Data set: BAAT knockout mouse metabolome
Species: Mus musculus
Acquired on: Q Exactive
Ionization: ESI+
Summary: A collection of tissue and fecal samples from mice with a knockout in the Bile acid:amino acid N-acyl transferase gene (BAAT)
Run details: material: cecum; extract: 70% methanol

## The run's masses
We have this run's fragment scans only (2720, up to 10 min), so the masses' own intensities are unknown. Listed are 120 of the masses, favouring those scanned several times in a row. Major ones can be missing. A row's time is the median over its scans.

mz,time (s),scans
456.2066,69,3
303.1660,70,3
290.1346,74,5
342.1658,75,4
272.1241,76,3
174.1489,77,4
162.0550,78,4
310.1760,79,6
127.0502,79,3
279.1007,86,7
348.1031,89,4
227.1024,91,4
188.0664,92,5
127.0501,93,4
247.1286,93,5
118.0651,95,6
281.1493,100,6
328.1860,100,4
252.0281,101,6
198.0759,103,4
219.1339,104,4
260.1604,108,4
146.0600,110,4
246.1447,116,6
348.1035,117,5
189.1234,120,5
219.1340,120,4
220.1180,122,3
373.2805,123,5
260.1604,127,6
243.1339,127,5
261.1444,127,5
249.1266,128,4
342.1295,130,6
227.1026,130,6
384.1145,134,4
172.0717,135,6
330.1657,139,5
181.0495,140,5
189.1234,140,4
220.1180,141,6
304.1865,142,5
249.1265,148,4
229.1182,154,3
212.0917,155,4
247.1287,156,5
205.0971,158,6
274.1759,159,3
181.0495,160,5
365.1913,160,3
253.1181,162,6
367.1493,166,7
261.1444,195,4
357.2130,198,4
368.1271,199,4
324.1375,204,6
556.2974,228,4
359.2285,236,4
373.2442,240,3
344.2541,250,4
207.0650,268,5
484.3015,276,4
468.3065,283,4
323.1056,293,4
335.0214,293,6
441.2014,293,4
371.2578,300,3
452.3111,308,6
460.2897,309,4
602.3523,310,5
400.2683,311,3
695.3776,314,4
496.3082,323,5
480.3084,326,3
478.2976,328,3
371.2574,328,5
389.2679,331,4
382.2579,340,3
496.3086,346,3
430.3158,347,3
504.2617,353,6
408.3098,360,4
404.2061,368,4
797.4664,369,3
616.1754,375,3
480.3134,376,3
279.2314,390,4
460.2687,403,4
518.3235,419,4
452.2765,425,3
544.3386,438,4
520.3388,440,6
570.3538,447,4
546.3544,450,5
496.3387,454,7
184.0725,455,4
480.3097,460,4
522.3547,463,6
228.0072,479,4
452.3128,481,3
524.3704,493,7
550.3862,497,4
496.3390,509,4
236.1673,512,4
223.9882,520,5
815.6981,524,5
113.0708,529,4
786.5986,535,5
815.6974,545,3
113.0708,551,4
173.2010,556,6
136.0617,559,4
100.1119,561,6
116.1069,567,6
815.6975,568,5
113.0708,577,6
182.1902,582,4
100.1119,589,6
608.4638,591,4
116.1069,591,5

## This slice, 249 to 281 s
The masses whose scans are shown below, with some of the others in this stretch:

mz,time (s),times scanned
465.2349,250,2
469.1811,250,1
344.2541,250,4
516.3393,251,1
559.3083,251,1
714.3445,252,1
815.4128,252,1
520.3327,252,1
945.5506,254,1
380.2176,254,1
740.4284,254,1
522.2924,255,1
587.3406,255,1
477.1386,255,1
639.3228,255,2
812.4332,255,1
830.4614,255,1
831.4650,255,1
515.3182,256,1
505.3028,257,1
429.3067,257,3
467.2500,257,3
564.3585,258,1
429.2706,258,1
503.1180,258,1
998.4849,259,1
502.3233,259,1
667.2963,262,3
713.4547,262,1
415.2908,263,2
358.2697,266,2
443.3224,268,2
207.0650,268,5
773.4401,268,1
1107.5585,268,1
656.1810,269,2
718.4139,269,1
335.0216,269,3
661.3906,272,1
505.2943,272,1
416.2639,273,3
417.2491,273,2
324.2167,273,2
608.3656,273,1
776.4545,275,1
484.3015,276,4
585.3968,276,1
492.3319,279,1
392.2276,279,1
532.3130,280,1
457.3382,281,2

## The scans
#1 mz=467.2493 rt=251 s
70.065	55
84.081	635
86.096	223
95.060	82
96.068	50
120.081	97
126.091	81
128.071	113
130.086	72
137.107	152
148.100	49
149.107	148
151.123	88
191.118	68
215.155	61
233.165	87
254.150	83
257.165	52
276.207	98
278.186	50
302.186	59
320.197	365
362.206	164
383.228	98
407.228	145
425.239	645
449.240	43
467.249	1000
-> Best ion formula, uncertain: C22H35N4O7+. This scan alone may not settle the call.
Assigned peaks:
70.065: C4H8N+
84.081: C5H10N+
86.096: C5H12N+
95.060: C5H7N2+
120.081: C8H10N+
126.091: C7H12NO+
128.071: C6H10NO2+
130.086: C6H12NO2+
137.107: C8H13N2+
149.107: C9H13N2+
151.123: C9H15N2+
191.118: C11H15N2O+
215.155: C14H19N2+
233.165: C14H21N2O+
254.150: C12H20N3O3+
257.165: C16H21N2O+
276.207: C16H26N3O+
278.186: C15H24N3O2+
302.186: C17H24N3O2+
320.197: C17H26N3O3+
362.206: C19H28N3O4+
383.228: C18H31N4O5+ (C4H4O2 lost)
407.228: C20H31N4O5+ (C2H4O2 lost)
425.239: C20H33N4O6+ (C2H2O lost)
449.240: C22H33N4O6+ (H2O lost)
467.249: precursor

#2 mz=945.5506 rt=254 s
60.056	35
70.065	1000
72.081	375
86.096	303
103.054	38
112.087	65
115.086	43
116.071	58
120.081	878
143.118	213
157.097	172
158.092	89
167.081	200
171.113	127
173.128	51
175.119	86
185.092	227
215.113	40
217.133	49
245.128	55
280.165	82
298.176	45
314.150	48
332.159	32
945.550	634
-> Best ion formula, uncertain: C44H73N12O11+.
Assigned peaks:
70.065: C4H8N+
72.081: C4H10N+
86.096: C5H12N+
112.087: C5H10N3+
115.086: C5H11N2O+
116.071: C5H10NO2+
120.081: C8H10N+
143.118: C7H15N2O+
157.097: C7H13N2O2+
158.092: C6H12N3O2+
167.081: C8H11N2O2+
171.113: C8H15N2O2+
173.128: C8H17N2O2+
175.119: C6H15N4O2+
185.092: C8H13N2O3+
217.133: C13H17N2O+
245.128: C14H17N2O2+
280.165: C14H22N3O3+
314.150: C17H20N3O3+
945.550: precursor

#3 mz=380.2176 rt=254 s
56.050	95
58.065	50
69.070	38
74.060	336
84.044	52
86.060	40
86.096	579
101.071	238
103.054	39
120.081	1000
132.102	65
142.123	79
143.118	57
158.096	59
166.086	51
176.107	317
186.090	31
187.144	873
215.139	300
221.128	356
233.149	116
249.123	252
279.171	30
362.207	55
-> Ion C19H30N3O5+, likely [M+H]+ of C19H29N3O5; structure open.
Assigned peaks:
56.050: C3H6N+
58.065: C3H8N+
74.060: C3H8NO+
84.044: C4H6NO+
86.096: C5H12N+
101.071: C4H9N2O+
120.081: C8H10N+
132.102: C6H14NO2+
142.123: C8H16NO+
143.118: C7H15N2O+
158.096: C11H12N+
166.086: C9H12NO2+
176.107: C11H14NO+
187.144: C9H19N2O2+
215.139: C10H19N2O3+
221.128: C12H17N2O2+
233.149: C10H21N2O4+
249.123: C13H17N2O3+
362.207: C19H28N3O4+ (H2O lost)
Candidates for C19H29N3O5 [M+H]+, with the chance of each:
Thr-Phe-Ile, CCC(C)C(NC(=O)C(Cc1ccccc1)NC(=O)C(N)C(C)O)C(=O)O, p=16%
Thr-Phe-Leu, CC(C)CC(NC(=O)C(Cc1ccccc1)NC(=O)C(N)C(C)O)C(=O)O, p=5%
not listed, p=79%

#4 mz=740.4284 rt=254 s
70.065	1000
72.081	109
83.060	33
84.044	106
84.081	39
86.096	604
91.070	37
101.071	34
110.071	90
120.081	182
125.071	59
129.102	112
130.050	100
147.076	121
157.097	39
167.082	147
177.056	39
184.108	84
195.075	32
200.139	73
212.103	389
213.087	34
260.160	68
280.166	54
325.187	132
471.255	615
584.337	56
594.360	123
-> Small ions: 167.082 C8H11N2O2+, 147.076 C5H11N2O3+, 130.050 C5H8NO3+, 129.102 C6H13N2O+, 125.071 C6H9N2O+, 120.081 C8H10N+, 110.071 C5H8N3+, 86.096 C5H12N+, 84.044 C4H6NO+, 72.081 C4H10N+, 70.065 C4H8N+. Possible markers: 120.081 (phenylalanine immonium), 86.096 (leucine or isoleucine immonium), 70.065 (proline immonium).

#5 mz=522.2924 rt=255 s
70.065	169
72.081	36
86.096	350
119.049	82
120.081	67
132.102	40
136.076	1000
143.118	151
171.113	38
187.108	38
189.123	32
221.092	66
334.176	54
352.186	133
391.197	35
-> Ranked ion formulas (unconfirmed): C25H40N5O7+ 0.21. Small ions: 143.118 C7H15N2O+, 136.076 C8H10NO+, 120.081 C8H10N+, 86.096 C5H12N+, 70.065 C4H8N+. Possible markers: 136.076 (tyrosine immonium), 86.096 (leucine or isoleucine immonium), 70.065 (proline immonium).

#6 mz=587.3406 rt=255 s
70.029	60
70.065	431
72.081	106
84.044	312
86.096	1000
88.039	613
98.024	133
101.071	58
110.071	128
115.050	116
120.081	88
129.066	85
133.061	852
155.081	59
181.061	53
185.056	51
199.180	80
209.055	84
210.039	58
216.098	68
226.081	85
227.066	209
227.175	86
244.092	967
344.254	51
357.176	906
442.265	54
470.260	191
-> Ion C26H47N6O9+, likely [M+H]+ of C26H46N6O9; structure open. This scan alone may not settle the call.
Assigned peaks:
70.029: C3H4NO+
70.065: C4H8N+
72.081: C4H10N+
84.044: C4H6NO+
86.096: C5H12N+
88.039: C3H6NO2+
98.024: C4H4NO2+
101.071: C4H9N2O+
110.071: C5H8N3+
115.050: C4H7N2O2+
120.081: C8H10N+
129.066: C5H9N2O2+
133.061: C4H9N2O3+
155.081: C7H11N2O2+
181.061: C8H9N2O3+
199.180: C11H23N2O+
209.055: C9H9N2O4+
210.039: C9H8NO5+
216.098: C8H14N3O4+
226.081: C9H12N3O4+
227.066: C9H11N2O5+
227.175: C12H23N2O2+
244.092: C9H14N3O5+
344.254: C17H34N3O4+
357.176: C15H25N4O6+
442.265: C20H36N5O6+
470.260: C21H36N5O7+

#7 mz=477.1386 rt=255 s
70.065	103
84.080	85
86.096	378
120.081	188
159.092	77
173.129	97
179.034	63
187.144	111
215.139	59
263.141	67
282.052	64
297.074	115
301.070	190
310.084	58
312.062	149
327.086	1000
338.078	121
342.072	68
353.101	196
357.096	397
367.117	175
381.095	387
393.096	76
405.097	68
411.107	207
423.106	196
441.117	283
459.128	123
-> Ranked ion formulas (unconfirmed): C16H25N6O9S+ 0.33. Precursor loses H2O to 459.128, 2 H2O to 441.117, 3 H2O to 423.106, C6H12O6 to 297.074. Small ions: 173.129 C8H17N2O2+, 159.092 C10H11N2+, 120.081 C8H10N+, 86.096 C5H12N+, 84.080 C5H10N+, 70.065 C4H8N+. Possible markers: 120.081 (phenylalanine immonium), 86.096 (leucine or isoleucine immonium).

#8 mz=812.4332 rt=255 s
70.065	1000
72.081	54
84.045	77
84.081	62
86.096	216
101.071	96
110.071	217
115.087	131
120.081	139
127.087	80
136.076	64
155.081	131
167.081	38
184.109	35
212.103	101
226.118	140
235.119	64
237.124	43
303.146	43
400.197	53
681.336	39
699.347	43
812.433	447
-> Small ions: 155.081 C7H11N2O2+, 127.087 C6H11N2O+, 120.081 C8H10N+, 115.087 C5H11N2O+, 110.071 C5H8N3+, 101.071 C4H9N2O+, 86.096 C5H12N+, 84.081 C5H10N+, 84.045 C4H6NO+, 72.081 C4H10N+, 70.065 C4H8N+. Possible markers: 110.071 (histidine immonium), 86.096 (leucine or isoleucine immonium), 70.065 (proline immonium).

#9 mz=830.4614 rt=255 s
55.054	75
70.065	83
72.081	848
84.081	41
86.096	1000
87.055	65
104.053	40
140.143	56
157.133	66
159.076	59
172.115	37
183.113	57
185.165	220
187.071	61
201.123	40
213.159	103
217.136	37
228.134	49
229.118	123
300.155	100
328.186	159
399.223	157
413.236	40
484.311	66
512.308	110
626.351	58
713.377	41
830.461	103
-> Ion C36H64N9O13+, likely [M+H]+ of C36H63N9O13; structure open.
Assigned peaks:
55.054: C4H7+
70.065: C4H8N+
72.081: C4H10N+
84.081: C5H10N+
86.096: C5H12N+
87.055: C3H7N2O+
140.143: C9H18N+
157.133: C8H17N2O+
159.076: C6H11N2O3+
183.113: C9H15N2O2+
185.165: C10H21N2O+
187.071: C7H11N2O4+
213.159: C11H21N2O2+
228.134: C10H18N3O3+
229.118: C10H17N2O4+
300.155: C13H22N3O5+
328.186: C15H26N3O5+
830.461: precursor

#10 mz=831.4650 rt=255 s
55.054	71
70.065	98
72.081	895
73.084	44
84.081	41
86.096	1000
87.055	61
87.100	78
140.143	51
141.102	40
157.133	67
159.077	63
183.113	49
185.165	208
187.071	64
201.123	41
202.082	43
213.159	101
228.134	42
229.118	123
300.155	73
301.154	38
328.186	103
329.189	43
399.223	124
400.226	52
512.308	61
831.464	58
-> Ion C36H64N9O13+, likely [M+H]+ of C36H63N9O13; structure open. What was isolated is the M+1 isotope of that ion.

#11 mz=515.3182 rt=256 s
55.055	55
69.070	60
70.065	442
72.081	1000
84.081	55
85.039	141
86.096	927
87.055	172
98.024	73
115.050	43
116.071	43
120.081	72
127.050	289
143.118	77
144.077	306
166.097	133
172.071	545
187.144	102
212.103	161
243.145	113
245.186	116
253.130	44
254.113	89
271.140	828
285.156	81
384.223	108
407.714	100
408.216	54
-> Ion C23H43N6O7+, likely [M+H]+ of C23H42N6O7; structure open.
Assigned peaks:
55.055: C4H7+
69.070: C5H9+
70.065: C4H8N+
72.081: C4H10N+
84.081: C5H10N+
85.039: C3H5N2O+
86.096: C5H12N+
87.055: C3H7N2O+
98.024: C4H4NO2+
115.050: C4H7N2O2+
116.071: C5H10NO2+
120.081: C8H10N+
127.050: C5H7N2O2+
143.118: C7H15N2O+
144.077: C5H10N3O2+
166.097: C8H12N3O+
172.071: C6H10N3O3+
187.144: C9H19N2O2+
212.103: C9H14N3O3+
243.145: C10H19N4O3+
245.186: C12H25N2O3+
253.130: C11H17N4O3+
254.113: C11H16N3O4+
271.140: C11H19N4O4+
285.156: C12H21N4O4+
384.223: C17H30N5O5+

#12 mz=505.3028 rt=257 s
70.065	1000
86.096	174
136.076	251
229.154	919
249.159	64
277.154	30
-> [M+H]+ of C26H40N4O6; a weak lead is CCC(C)C(NC(=O)C1CCCN1C(=O)C(NC(=O)C(N)Cc1ccc(O)cc1)C(C)CC)C(=O)O or something close to it.
Assigned peaks:
70.065: C4H8N+
86.096: C5H12N+
136.076: C8H10NO+
229.154: C11H21N2O3+
249.159: C14H21N2O2+

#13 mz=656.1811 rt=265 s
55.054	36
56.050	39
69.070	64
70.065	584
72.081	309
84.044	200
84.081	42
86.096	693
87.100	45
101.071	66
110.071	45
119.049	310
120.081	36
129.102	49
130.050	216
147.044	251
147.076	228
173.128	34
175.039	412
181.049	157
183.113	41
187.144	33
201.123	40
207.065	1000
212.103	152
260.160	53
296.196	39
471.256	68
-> Best ion formula, uncertain: C28H34NO17+.
Assigned peaks:
69.070: C5H9+
119.049: C8H7O+
147.044: C9H7O2+
175.039: C10H7O3+
181.049: C9H9O4+
207.065: C11H11O4+

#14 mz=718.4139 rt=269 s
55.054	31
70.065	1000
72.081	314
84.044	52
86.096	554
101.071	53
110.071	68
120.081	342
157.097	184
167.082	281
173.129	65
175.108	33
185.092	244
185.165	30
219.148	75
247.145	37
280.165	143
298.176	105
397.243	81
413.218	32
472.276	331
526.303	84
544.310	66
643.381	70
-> Ion C35H56N7O9+, likely [M+H]+ of C35H55N7O9; structure open.
Assigned peaks:
70.065: C4H8N+
72.081: C4H10N+
84.044: C4H6NO+
86.096: C5H12N+
101.071: C4H9N2O+
110.071: C5H8N3+
120.081: C8H10N+
157.097: C7H13N2O2+
167.082: C8H11N2O2+
173.129: C8H17N2O2+
185.092: C8H13N2O3+
219.148: C13H19N2O+
280.165: C14H22N3O3+
472.276: C21H38N5O7+
526.303: C28H40N5O5+
544.310: C23H42N7O8+
643.381: C33H51N6O7+ (C2H5NO2 lost)

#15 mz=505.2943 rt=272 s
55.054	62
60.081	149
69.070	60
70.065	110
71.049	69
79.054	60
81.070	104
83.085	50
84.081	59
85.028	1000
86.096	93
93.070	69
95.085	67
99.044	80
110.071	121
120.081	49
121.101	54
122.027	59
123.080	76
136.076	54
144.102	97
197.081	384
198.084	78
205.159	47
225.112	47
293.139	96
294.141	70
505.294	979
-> Small ions: 144.102 C7H14NO2+, 136.076 C8H10NO+, 123.080 C8H11O+, 121.101 C9H13+, 110.071 C5H8N3+, 99.044 C5H7O2+, 95.085 C7H11+, 93.070 C7H9+, 86.096 C5H12N+, 85.028 C4H5O2+, 84.081 C5H10N+, 81.070 C6H9+, 79.054 C6H7+, 71.049 C4H7O+, 70.065 C4H8N+, 69.070 C5H9+, 60.081 C3H10N+, 55.054 C4H7+. Possible markers: 85.028 (the acylcarnitine marker).

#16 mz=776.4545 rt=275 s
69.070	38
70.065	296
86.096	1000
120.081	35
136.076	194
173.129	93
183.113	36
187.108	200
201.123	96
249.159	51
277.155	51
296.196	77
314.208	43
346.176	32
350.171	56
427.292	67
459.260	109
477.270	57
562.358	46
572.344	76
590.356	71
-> Small ions: 173.129 C8H17N2O2+, 136.076 C8H10NO+, 86.096 C5H12N+, 70.065 C4H8N+. Possible markers: 136.076 (tyrosine immonium), 86.096 (leucine or isoleucine immonium), 70.065 (proline immonium).

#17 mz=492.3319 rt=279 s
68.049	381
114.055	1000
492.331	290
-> Ranked ion formulas (unconfirmed): C28H46NO6+ 0.81. Under C28H46NO6+: assigned product ions: 114.055 C5H8NO2+, 68.049 C4H6N+.

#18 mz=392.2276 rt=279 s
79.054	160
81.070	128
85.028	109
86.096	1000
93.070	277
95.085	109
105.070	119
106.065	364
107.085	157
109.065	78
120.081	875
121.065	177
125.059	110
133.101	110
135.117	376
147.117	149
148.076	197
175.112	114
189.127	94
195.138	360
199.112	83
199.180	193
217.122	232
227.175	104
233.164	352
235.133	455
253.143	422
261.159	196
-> Best ion formula, uncertain: C18H34NO8+.
Assigned peaks:
79.054: C6H7+
81.070: C6H9+
85.028: C4H5O2+
93.070: C7H9+
95.085: C7H11+
105.070: C8H9+
107.085: C8H11+
109.065: C7H9O+
121.065: C8H9O+
125.059: C7H9O2+
133.101: C10H13+
135.117: C10H15+
147.117: C11H15+
175.112: C12H15O+
189.127: C13H17O+
195.138: C12H19O2+
199.112: C14H15O+

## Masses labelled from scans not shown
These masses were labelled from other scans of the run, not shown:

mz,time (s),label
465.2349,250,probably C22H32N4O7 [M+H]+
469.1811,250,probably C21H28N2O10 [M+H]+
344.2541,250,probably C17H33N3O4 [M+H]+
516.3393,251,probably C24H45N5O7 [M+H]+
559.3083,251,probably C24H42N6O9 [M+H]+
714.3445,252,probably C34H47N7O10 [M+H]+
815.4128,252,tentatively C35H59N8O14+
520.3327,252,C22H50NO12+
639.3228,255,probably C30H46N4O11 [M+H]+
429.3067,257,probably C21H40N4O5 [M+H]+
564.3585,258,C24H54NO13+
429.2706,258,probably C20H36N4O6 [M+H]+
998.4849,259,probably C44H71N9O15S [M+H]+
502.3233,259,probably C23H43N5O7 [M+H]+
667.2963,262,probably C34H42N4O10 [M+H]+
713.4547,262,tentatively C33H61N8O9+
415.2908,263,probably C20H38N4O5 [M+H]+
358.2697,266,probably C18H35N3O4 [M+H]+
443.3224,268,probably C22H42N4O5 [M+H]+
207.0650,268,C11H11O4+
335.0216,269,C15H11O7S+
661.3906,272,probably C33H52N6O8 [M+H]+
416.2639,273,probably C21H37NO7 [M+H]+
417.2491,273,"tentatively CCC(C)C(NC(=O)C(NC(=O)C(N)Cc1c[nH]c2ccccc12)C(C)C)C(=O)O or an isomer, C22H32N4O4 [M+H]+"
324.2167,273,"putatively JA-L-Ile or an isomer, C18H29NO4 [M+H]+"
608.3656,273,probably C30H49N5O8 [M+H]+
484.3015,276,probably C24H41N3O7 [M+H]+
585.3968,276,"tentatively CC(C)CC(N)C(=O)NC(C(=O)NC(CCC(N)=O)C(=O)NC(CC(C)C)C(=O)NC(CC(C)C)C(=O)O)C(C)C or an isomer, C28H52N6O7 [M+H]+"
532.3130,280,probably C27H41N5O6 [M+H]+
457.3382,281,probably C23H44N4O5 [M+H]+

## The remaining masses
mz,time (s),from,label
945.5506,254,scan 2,tentatively C44H73N12O11+
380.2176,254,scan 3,probably C19H29N3O5 [M+H]+
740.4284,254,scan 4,unassigned
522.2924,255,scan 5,unassigned
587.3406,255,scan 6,probably C26H46N6O9 [M+H]+
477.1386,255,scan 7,unassigned
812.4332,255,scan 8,unassigned
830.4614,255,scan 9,probably C36H63N9O13 [M+H]+
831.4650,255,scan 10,perhaps an isotope peak of C36H64N9O13+
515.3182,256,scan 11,probably C23H42N6O7 [M+H]+
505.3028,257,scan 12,"tentatively CCC(C)C(NC(=O)C1CCCN1C(=O)C(NC(=O)C(N)Cc1ccc(O)cc1)C(C)CC)C(=O)O or an isomer, C26H40N4O6 [M+H]+"
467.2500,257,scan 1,tentatively C22H35N4O7+
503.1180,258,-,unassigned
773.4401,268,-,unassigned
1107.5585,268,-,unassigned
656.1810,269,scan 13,tentatively C28H34NO17+
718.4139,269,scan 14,probably C35H55N7O9 [M+H]+
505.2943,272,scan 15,unassigned
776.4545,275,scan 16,unassigned
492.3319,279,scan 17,unassigned
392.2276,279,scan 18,tentatively C18H34NO8+